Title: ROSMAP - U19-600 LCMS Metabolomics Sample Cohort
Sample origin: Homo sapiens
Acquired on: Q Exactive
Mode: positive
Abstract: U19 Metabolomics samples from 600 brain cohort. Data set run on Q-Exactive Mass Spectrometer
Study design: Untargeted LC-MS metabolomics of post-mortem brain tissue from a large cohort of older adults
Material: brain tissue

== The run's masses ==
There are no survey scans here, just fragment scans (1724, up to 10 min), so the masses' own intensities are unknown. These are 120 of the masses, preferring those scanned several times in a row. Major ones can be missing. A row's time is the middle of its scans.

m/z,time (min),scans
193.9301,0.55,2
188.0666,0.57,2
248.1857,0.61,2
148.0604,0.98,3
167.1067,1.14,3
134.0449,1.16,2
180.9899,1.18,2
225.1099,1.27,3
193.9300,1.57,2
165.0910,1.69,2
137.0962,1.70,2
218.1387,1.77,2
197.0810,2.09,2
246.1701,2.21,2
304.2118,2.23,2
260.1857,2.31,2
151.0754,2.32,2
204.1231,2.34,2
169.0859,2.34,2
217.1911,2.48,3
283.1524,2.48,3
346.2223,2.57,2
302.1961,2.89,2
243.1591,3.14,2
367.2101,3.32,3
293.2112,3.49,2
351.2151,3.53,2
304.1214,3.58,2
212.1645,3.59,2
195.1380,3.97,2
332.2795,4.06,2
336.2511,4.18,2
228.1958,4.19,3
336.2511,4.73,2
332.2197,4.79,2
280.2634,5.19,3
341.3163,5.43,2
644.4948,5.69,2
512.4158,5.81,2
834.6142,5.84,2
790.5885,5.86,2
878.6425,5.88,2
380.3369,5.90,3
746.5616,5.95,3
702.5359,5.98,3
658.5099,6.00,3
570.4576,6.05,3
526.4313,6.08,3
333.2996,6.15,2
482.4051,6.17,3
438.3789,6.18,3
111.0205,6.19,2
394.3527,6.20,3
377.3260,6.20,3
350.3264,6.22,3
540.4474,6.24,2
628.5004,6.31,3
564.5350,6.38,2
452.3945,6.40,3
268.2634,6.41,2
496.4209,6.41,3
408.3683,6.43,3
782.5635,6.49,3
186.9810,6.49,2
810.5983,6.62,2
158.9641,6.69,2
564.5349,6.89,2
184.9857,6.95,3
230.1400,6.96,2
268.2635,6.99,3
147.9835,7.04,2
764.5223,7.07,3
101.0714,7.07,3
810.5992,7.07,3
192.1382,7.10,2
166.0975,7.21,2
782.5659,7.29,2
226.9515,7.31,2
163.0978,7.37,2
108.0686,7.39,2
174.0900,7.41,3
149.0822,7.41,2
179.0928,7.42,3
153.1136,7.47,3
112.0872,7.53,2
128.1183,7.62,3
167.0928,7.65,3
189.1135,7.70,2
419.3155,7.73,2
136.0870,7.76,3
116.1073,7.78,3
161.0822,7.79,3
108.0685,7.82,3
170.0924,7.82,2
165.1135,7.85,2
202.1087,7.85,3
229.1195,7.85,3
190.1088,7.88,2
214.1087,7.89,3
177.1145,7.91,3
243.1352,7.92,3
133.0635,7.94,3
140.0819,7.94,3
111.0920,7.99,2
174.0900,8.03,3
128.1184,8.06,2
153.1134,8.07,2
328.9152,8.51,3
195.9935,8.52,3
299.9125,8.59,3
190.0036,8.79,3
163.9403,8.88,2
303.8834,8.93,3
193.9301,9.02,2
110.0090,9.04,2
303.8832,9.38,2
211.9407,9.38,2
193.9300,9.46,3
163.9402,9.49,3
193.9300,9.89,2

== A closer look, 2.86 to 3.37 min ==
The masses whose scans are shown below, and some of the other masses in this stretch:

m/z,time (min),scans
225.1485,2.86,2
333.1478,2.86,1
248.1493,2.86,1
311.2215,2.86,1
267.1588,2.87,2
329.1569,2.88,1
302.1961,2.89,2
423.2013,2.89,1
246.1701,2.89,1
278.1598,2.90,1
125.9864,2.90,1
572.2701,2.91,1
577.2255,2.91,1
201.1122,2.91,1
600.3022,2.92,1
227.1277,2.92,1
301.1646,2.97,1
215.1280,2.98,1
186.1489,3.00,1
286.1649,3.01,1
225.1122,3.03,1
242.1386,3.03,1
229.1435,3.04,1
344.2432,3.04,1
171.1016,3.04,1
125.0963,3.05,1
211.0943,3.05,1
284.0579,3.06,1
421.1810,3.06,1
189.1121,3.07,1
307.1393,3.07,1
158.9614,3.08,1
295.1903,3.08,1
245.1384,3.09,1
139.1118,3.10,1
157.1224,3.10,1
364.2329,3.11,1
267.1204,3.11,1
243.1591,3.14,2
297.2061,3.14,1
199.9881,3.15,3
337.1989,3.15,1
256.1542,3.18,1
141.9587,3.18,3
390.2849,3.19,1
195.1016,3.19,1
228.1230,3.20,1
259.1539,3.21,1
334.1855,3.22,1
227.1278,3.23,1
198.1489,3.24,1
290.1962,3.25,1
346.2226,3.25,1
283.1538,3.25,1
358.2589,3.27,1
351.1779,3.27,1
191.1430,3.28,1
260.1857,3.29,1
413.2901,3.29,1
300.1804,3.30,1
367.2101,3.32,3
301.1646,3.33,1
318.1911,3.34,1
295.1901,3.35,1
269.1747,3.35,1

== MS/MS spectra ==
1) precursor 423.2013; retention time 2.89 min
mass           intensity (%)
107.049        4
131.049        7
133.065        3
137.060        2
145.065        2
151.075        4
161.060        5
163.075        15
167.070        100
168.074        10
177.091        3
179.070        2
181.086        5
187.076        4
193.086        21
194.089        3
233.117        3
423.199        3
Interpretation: [M+H]+ of C22H30O8; best candidate, uncertain: 5,5'-Dimethoxysecoisolariciresinol, COc1cc(CC(CO)C(CO)Cc2cc(OC)c(O)c(OC)c2)cc(OC)c1O. Estimated probability 0.56. Class: Dibenzylbutane lignans.
Candidates for C22H30O8 [M+H]+, with the chance of each: 5,5'-Dimethoxysecoisolariciresinol, COc1cc(CC(CO)C(CO)Cc2cc(OC)c(O)c(OC)c2)cc(OC)c1O (0.56); COc1cc(CC(O)C(O)CC(O)CCc2cc(OC)c(O)c(OC)c2)ccc1O (0.04); something else (0.40)
Assigned peaks: 423.199 = C22H31O8+ (precursor); 193.086 = C11H13O3+; 181.086 = C10H13O3+; 167.070 = C9H11O3+; 163.075 = C10H11O2+; 161.060 = C10H9O2+; 151.075 = C9H11O2+; 131.049 = C9H7O+; 107.049 = C7H7O+

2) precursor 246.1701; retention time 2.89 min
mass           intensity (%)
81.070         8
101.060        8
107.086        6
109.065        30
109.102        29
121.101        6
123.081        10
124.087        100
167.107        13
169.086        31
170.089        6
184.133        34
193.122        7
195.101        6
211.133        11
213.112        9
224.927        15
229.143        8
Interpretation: Ion formula C12H24NO4+; adduct and structure open. Estimated probability 0.98.
Assigned peaks: 211.133 = C12H19O3+ (loss of H2O + NH3); 193.122 = C12H17O2+ (loss of 2 H2O + NH3); 184.133 = C10H18NO2+ (loss of C2H6O2); 169.086 = C9H13O3+; 167.107 = C10H15O2+; 123.081 = C8H11O+; 121.101 = C9H13+; 109.102 = C8H13+; 109.065 = C7H9O+; 107.086 = C8H11+; 101.060 = C5H9O2+; 81.070 = C6H9+

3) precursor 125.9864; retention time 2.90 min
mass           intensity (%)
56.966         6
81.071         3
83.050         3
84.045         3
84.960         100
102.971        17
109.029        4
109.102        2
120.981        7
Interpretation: Reads as calcium adduct ion (CaC3H4NO2+). Estimated probability 0.65.

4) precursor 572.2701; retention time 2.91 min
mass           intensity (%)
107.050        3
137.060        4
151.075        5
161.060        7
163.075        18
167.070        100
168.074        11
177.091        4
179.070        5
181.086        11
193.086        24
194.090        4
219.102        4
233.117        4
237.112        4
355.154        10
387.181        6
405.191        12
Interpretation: Tentatively Ssioriside, COc1cc(CC(CO)C(COC2OCC(O)C(O)C2O)Cc2cc(OC)c(O)c(OC)c2)cc(OC)c1O or a related isomer (C27H38O12, [M+NH4]+). Estimated probability 0.69. Class: Lignan glycosides.
Assigned peaks: 193.086 = C11H13O3+; 181.086 = C10H13O3+; 179.070 = C10H11O3+; 167.070 = C9H11O3+; 163.075 = C10H11O2+; 161.060 = C10H9O2+; 151.075 = C9H11O2+

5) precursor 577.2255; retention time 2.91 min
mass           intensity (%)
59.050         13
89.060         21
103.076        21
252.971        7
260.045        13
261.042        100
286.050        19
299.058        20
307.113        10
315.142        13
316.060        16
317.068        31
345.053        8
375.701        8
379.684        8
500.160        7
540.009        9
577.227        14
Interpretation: Elutes with scan 4, and the two masses fit one molecule, C27H38O12, as [M+NH4]+ there and [M+Na]+ here. So this ion is probably C27H38NaO12+.

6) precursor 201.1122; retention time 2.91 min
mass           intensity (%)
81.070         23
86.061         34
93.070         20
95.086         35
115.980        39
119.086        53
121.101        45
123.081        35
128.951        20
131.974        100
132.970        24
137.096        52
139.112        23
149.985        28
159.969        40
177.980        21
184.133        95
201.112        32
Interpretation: C10H17O4+; most likely C10H16O4 as [M+H]+. No structure assigned. Some main peaks are unassigned, so the spectrum may be mixed.

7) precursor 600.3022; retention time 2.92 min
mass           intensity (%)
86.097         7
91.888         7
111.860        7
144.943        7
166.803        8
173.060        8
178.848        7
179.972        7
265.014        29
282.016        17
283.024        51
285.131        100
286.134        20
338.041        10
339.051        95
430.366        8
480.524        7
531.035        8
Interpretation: Ion formula C29H46NO12+; adduct and structure open. This scan alone may not settle the call.

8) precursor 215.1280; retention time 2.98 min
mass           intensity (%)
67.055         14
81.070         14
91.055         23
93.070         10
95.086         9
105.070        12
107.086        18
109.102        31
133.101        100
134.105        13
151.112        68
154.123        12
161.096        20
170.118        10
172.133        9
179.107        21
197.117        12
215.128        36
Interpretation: A weak lead: FA 11:2;O2, C11H18O4, [M+H]+. Estimated probability 0.63.
Assigned peaks: 215.128 = C11H19O4+ (precursor); 197.117 = C11H17O3+ (loss of H2O); 179.107 = C11H15O2+ (loss of 2 H2O); 161.096 = C11H13O+ (loss of 3 H2O); 151.112 = C10H15O+ (loss of CH2O2 + H2O); 133.101 = C10H13+; 109.102 = C8H13+; 107.086 = C8H11+; 105.070 = C8H9+; 95.086 = C7H11+; 93.070 = C7H9+; 91.055 = C7H7+; 81.070 = C6H9+; 67.055 = C5H7+

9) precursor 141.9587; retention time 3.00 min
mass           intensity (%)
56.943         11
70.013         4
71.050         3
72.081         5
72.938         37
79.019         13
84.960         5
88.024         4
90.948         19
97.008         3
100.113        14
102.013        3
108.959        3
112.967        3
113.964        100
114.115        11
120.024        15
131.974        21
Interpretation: Likely inorganic or metal-containing ion. Estimated probability 0.80.

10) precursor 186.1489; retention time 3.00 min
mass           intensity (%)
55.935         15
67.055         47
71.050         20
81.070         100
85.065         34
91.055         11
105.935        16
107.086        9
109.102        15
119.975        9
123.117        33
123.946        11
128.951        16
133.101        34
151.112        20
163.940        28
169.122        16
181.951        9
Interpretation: C10H20NO2+; most likely C10H16O2 as [M+NH4]+. No structure assigned. Estimated probability 0.80.
Assigned peaks: 169.122 = C10H17O2+ (loss of NH3); 151.112 = C10H15O+ (loss of H2O + NH3); 133.101 = C10H13+ (loss of 2 H2O + NH3); 123.117 = C9H15+ (loss of CH5NO2); 109.102 = C8H13+ (loss of C2H7NO2); 107.086 = C8H11+; 91.055 = C7H7+; 85.065 = C5H9O+; 81.070 = C6H9+; 71.050 = C4H7O+; 67.055 = C5H7+

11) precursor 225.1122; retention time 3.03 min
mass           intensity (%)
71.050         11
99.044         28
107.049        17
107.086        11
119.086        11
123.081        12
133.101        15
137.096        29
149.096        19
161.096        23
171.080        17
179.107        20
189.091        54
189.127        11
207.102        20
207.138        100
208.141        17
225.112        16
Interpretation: C12H17O4+; most likely C12H16O4 as [M+H]+. No structure assigned. Estimated probability 0.85.
Assigned peaks: 225.112 = C12H17O4+ (precursor); 207.102 = C12H15O3+ (loss of H2O); 189.091 = C12H13O2+ (loss of 2 H2O); 179.107 = C11H15O2+ (loss of CH2O2); 171.080 = C12H11O+ (loss of 3 H2O); 161.096 = C11H13O+ (loss of CH2O2 + H2O); 149.096 = C10H13O+ (loss of C2H4O3); 137.096 = C9H13O+ (loss of C3H4O3); 133.101 = C10H13+ (loss of C2H4O4); 123.081 = C8H11O+; 119.086 = C9H11+; 107.086 = C8H11+; 107.049 = C7H7O+; 99.044 = C5H7O2+; 71.050 = C4H7O+

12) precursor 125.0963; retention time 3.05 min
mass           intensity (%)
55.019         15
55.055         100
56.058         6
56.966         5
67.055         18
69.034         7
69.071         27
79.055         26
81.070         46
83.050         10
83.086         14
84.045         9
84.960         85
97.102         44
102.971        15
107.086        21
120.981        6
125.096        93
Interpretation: C8H13O+; most likely C8H12O as [M+H]+. No structure assigned. Estimated probability 0.79.
Assigned peaks: 125.096 = C8H13O+ (precursor); 107.086 = C8H11+ (loss of H2O); 97.102 = C7H13+ (loss of CO); 83.086 = C6H11+ (loss of C2H2O); 83.050 = C5H7O+ (loss of C3H6); 81.070 = C6H9+ (loss of C2H4O); 79.055 = C6H7+ (loss of C2H6O); 69.071 = C5H9+ (loss of C3H4O); 69.034 = C4H5O+ (loss of C4H8); 67.055 = C5H7+ (loss of C3H6O); 55.055 = C4H7+ (loss of C4H6O); 55.019 = C3H3O+ (loss of C5H10)

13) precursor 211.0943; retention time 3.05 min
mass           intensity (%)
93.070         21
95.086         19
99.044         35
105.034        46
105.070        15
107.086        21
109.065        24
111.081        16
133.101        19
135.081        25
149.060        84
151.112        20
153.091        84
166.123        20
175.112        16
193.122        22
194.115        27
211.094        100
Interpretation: Ion formula probably C9H16NaO4+. This scan alone may not settle the call. Estimated probability 0.87.
Candidates for C9H16O4 [M+Na]+, with the chance of each: Azelaic acid, O=C(O)CCCCCCCC(=O)O (0.07); 1,5-dimethyl-8-oxabicyclo[3.2.1]octane-3,6,7-triol, CC12CC(O)CC(C)(O1)C(O)C2O (0.04); something else (0.89)
Assigned peaks: 211.094 = C9H16NaO4+ (precursor); 153.091 = C9H13O2+; 135.081 = C9H11O+; 111.081 = C7H11O+; 109.065 = C7H9O+; 107.086 = C8H11+; 105.070 = C8H9+; 105.034 = C7H5O+; 99.044 = C5H7O2+; 95.086 = C7H11+; 93.070 = C7H9+

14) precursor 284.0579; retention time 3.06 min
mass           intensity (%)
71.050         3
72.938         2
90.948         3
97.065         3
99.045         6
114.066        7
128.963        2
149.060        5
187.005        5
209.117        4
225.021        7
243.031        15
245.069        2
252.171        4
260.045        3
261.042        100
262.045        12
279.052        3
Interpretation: Small ions: 99.045 C5H7O2+.

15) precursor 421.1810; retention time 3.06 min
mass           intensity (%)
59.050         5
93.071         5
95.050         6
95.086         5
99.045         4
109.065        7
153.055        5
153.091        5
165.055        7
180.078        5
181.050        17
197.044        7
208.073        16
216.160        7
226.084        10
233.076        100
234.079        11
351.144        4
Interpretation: Small ions: 153.055 C8H9O3+, 109.065 C7H9O+, 95.086 C7H11+, 95.050 C6H7O+.

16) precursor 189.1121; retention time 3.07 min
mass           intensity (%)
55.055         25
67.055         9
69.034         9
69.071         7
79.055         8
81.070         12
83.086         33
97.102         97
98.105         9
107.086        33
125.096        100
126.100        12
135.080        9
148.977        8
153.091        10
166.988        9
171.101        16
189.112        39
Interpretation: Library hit: Azelaic acid; C9H16O4; [M+H]+; C(=O)(O)CCCCCCCC(=O)O. Lipid shorthand: FA 9:1;O2. Compound class: Lipids and lipid-like molecules / Fatty Acyls.
Assigned peaks: 189.112 = C9H17O4+ (precursor); 171.101 = C9H15O3+ (loss of H2O); 153.091 = C9H13O2+ (loss of 2 H2O); 135.080 = C9H11O+ (loss of 3 H2O); 125.096 = C8H13O+ (loss of CH2O2 + H2O); 107.086 = C8H11+; 97.102 = C7H13+ (loss of C2H4O4); 83.086 = C6H11+; 81.070 = C6H9+; 79.055 = C6H7+; 69.071 = C5H9+; 69.034 = C4H5O+; 67.055 = C5H7+; 55.055 = C4H7+

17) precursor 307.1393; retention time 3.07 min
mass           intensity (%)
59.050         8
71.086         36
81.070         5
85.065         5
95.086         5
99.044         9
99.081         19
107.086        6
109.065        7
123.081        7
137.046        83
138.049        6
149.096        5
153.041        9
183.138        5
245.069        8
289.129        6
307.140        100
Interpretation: Ion formula probably C13H23O8+. This spectrum alone may not be enough to confirm it. Estimated probability 0.59.
Assigned peaks: 307.140 = C13H23O8+ (precursor); 289.129 = C13H21O7+ (loss of H2O); 183.138 = C11H19O2+; 149.096 = C10H13O+; 137.046 = C4H9O5+; 123.081 = C8H11O+; 109.065 = C7H9O+; 107.086 = C8H11+; 99.081 = C6H11O+; 99.044 = C5H7O2+; 95.086 = C7H11+; 85.065 = C5H9O+; 81.070 = C6H9+; 71.086 = C5H11+; 59.050 = C3H7O+

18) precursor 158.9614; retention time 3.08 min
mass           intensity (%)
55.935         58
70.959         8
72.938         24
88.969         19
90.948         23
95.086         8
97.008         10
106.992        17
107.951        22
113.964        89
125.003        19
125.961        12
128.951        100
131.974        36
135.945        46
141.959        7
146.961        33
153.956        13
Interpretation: Likely salt cluster ion. Estimated probability 0.80.

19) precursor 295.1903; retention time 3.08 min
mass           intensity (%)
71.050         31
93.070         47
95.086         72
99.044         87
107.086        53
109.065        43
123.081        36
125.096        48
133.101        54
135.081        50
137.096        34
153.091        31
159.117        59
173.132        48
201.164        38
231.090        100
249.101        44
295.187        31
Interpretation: C17H27O4+; most likely C17H26O4 as [M+H]+. No structure assigned. Estimated probability 0.79.
Assigned peaks: 201.164 = C15H21+ (loss of C2H6O4); 173.132 = C13H17+; 159.117 = C12H15+; 153.091 = C9H13O2+; 137.096 = C9H13O+; 135.081 = C9H11O+; 133.101 = C10H13+; 125.096 = C8H13O+; 123.081 = C8H11O+; 109.065 = C7H9O+; 107.086 = C8H11+; 99.044 = C5H7O2+; 95.086 = C7H11+; 93.070 = C7H9+; 71.050 = C4H7O+

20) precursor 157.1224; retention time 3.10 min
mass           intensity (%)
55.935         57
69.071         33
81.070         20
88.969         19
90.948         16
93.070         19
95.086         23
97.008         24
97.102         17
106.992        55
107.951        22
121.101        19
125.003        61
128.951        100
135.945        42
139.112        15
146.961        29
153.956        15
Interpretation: Ion formula C9H17O2+; adduct and structure open. This scan alone may not settle the call. Some main peaks are unassigned, so the spectrum may be mixed.

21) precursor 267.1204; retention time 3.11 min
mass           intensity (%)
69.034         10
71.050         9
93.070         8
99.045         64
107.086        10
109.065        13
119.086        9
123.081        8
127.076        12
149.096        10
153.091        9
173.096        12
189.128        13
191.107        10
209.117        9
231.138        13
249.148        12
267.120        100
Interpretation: Ion formula probably C12H20NaO5+. Estimated probability 0.56.
Assigned peaks: 267.120 = C12H20NaO5+ (precursor); 209.117 = C12H17O3+; 191.107 = C12H15O2+; 173.096 = C12H13O+; 153.091 = C9H13O2+; 149.096 = C10H13O+; 127.076 = C7H11O2+; 123.081 = C8H11O+; 119.086 = C9H11+; 109.065 = C7H9O+; 107.086 = C8H11+; 99.045 = C5H7O2+; 93.070 = C7H9+; 71.050 = C4H7O+; 69.034 = C4H5O+

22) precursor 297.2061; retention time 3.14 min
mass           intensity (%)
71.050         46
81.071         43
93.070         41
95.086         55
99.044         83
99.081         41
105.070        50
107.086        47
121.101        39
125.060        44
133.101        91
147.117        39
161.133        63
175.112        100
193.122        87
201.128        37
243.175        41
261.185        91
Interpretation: C17H29O4+; most likely C17H28O4 as [M+H]+. No structure assigned. Estimated probability 0.77.
Candidates for C17H28O4 [M+H]+, with the chance of each: Albocycline K3, CC1=CC=CC(C)(O)CCC(=O)OC(C)C(C)CCC1O (0.11); 2,3-dihydrocineromycin B, CC1=CCCC(C)C(C)OC(=O)CCC(C)(O)C=CC1O (0.07); something else (0.82)
Assigned peaks: 261.185 = C17H25O2+ (loss of 2 H2O); 243.175 = C17H23O+ (loss of 3 H2O); 201.128 = C14H17O+; 193.122 = C12H17O2+; 161.133 = C12H17+; 147.117 = C11H15+; 133.101 = C10H13+; 125.060 = C7H9O2+; 121.101 = C9H13+; 107.086 = C8H11+; 105.070 = C8H9+; 99.081 = C6H11O+; 99.044 = C5H7O2+; 95.086 = C7H11+; 93.070 = C7H9+; 81.071 = C6H9+; 71.050 = C4H7O+

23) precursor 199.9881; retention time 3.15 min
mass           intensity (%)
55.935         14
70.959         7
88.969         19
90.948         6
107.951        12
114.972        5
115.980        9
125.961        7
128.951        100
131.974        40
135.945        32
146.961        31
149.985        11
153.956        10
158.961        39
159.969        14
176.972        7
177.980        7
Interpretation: Likely inorganic or metal-containing ion. Estimated probability 0.80.

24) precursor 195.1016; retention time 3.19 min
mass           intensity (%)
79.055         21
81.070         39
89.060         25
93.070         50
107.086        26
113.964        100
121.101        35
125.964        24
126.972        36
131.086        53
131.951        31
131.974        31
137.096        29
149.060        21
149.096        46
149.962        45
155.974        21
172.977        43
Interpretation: Ion formula probably C11H15O3+. This scan alone may not settle the call. Estimated probability 0.83.
Assigned peaks: 149.096 = C10H13O+ (loss of CH2O2); 149.060 = C9H9O2+ (loss of C2H6O); 137.096 = C9H13O+ (loss of C2H2O2); 131.086 = C10H11+ (loss of CH2O2 + H2O); 121.101 = C9H13+ (loss of C2H2O3); 107.086 = C8H11+ (loss of C3H4O3); 93.070 = C7H9+; 81.070 = C6H9+; 79.055 = C6H7+

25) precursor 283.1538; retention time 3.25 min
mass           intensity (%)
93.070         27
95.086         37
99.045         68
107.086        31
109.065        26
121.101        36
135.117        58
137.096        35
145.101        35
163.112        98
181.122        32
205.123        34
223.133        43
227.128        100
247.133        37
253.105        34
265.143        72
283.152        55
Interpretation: Precursor loses H2O to 265.143, 2 H2O to 247.133, C2H4O2 to 223.133, C6H10O5 to 121.101. Small ions: 145.101 C11H13+, 137.096 C9H13O+, 135.117 C10H15+, 121.101 C9H13+, 109.065 C7H9O+, 107.086 C8H11+, 99.045 C5H7O2+, 95.086 C7H11+, 93.070 C7H9+.

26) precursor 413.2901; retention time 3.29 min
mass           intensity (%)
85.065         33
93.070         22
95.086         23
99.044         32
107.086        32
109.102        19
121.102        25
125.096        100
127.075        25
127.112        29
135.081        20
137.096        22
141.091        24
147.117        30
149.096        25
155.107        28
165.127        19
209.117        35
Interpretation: Ion formula probably C23H41O6+. Estimated probability 0.64.
Assigned peaks: 209.117 = C12H17O3+; 165.127 = C11H17O+; 155.107 = C9H15O2+; 149.096 = C10H13O+; 147.117 = C11H15+; 141.091 = C8H13O2+; 137.096 = C9H13O+; 135.081 = C9H11O+; 127.112 = C8H15O+; 127.075 = C7H11O2+; 125.096 = C8H13O+; 121.102 = C9H13+; 109.102 = C8H13+; 107.086 = C8H11+; 99.044 = C5H7O2+; 95.086 = C7H11+; 93.070 = C7H9+; 85.065 = C5H9O+

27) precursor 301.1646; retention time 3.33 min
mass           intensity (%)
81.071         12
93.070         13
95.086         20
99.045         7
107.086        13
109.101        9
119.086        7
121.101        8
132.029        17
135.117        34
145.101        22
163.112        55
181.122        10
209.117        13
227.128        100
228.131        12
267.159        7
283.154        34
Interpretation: C15H25O6+; most likely C15H24O6 as [M+H]+. No structure assigned. Estimated probability 0.81.
Assigned peaks: 283.154 = C15H23O5+ (loss of H2O); 227.128 = C12H19O4+ (loss of C3H6O2); 209.117 = C12H17O3+ (loss of C3H8O3); 181.122 = C11H17O2+; 163.112 = C11H15O+; 145.101 = C11H13+; 135.117 = C10H15+; 121.101 = C9H13+; 119.086 = C9H11+; 109.101 = C8H13+; 107.086 = C8H11+; 99.045 = C5H7O2+; 95.086 = C7H11+; 93.070 = C7H9+; 81.071 = C6H9+

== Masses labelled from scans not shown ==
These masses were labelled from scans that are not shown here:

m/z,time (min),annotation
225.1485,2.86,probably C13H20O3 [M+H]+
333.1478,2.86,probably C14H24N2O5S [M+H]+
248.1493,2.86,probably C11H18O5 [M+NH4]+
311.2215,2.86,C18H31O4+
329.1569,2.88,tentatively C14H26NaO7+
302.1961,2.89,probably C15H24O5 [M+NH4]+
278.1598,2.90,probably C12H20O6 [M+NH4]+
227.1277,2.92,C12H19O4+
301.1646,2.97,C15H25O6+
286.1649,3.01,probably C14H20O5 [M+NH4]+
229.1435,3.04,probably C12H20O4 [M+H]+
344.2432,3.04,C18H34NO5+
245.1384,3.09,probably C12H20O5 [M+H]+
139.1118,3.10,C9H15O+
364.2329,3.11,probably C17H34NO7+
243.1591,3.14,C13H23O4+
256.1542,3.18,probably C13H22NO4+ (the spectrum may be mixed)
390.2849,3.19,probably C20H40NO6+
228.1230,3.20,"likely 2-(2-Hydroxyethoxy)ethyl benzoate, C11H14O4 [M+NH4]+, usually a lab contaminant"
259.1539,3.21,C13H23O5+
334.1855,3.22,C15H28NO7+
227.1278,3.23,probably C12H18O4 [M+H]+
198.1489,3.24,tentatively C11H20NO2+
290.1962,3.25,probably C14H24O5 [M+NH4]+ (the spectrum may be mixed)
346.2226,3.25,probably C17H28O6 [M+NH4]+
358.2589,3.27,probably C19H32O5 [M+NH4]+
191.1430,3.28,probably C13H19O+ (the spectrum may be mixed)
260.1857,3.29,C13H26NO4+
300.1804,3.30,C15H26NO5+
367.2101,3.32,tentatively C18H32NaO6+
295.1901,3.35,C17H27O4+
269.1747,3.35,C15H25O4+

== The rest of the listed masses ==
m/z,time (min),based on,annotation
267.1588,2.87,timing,probably [M+H-H2O]+ of the molecule that gives 302.1961 (C15H24O5)
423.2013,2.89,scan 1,"tentatively 5,5'-Dimethoxysecoisolariciresinol, C22H30O8 [M+H]+"
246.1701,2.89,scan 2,C12H24NO4+
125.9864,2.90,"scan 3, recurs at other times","probably a calcium adduct ion (perhaps background, or a peak's tail)"
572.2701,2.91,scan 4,"tentatively Ssioriside or an isomer, C27H38O12 [M+NH4]+"
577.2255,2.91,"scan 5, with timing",probably [M+Na]+ of the molecule that gives 572.2701 (tentatively Ssioriside or an isomer)
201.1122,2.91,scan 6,probably C10H16O4 [M+H]+ (the spectrum may be mixed)
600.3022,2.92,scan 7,probably C29H46NO12+
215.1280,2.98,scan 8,"tentatively FA 11:2;O2, C11H18O4 [M+H]+"
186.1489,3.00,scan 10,probably C10H16O2 [M+NH4]+
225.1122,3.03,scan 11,probably C12H16O4 [M+H]+
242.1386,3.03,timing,probably [M+NH4]+ of the molecule that gives 225.1122 (C12H16O4)
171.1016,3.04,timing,probably [M+H-H2O]+ of the molecule that gives 189.1121 (putatively Azelaic acid)
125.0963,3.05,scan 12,probably C8H12O [M+H]+
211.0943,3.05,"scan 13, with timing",probably [M+Na]+ of the molecule that gives 189.1121 (putatively Azelaic acid)
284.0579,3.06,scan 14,unlabelled
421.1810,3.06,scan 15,unlabelled
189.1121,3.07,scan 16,"putatively Azelaic acid, C9H16O4 [M+H]+"
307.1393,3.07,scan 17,tentatively C13H23O8+
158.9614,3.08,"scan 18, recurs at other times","probably a salt cluster ion (perhaps background, or a peak's tail)"
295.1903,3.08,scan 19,probably C17H26O4 [M+H]+
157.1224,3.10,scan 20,probably C9H17O2+ (the spectrum may be mixed)
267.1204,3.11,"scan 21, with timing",probably [M+Na]+ of the molecule that gives 245.1384 (C12H20O5)
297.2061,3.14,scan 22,probably C17H28O4 [M+H]+
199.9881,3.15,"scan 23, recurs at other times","probably an inorganic or metal-containing ion (perhaps background, or a peak's tail)"
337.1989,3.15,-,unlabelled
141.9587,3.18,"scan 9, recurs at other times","probably an inorganic or metal-containing ion (perhaps background, or a peak's tail)"
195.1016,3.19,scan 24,tentatively C11H15O3+
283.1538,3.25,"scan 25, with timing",probably [M+H-H2O]+ of the molecule that gives 301.1646 (C15H24O6)
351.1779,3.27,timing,probably [M+Na]+ of the molecule that gives 346.2226 (C17H28O6)
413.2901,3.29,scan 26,tentatively C23H41O6+
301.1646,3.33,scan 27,probably C15H24O6 [M+H]+
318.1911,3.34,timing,probably [M+NH4]+ of the molecule that gives 301.1646 (C15H24O6)

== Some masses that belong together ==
- At 2.89 min, 2 masses probably come from one molecule, C15H24O5: 302.1961 [M+NH4]+ and 267.1588 [M+H-H2O]+.
- At 2.91 min, 2 masses probably come from one molecule, tentatively Ssioriside or an isomer (C27H38O12): 572.2701 [M+NH4]+ and 577.2255 [M+Na]+.
- At 3.03 min, 2 masses probably come from one molecule, C12H16O4: 225.1122 [M+H]+ and 242.1386 [M+NH4]+.
- At 3.07 min, 3 masses probably come from one molecule, putatively Azelaic acid (C9H16O4): 189.1121 [M+H]+, 211.0943 [M+Na]+ and 171.1016 [M+H-H2O]+.
- At 3.09 min, 2 masses probably come from one molecule, C12H20O5: 245.1384 [M+H]+ and 267.1204 [M+Na]+.
- At 3.25 min, 2 masses probably come from one molecule, C17H28O6: 346.2226 [M+NH4]+ and 351.1779 [M+Na]+.
- At 3.33 min, 3 masses probably come from one molecule, C15H24O6: 301.1646 [M+H]+, 318.1911 [M+NH4]+ and 283.1538 [M+H-H2O]+.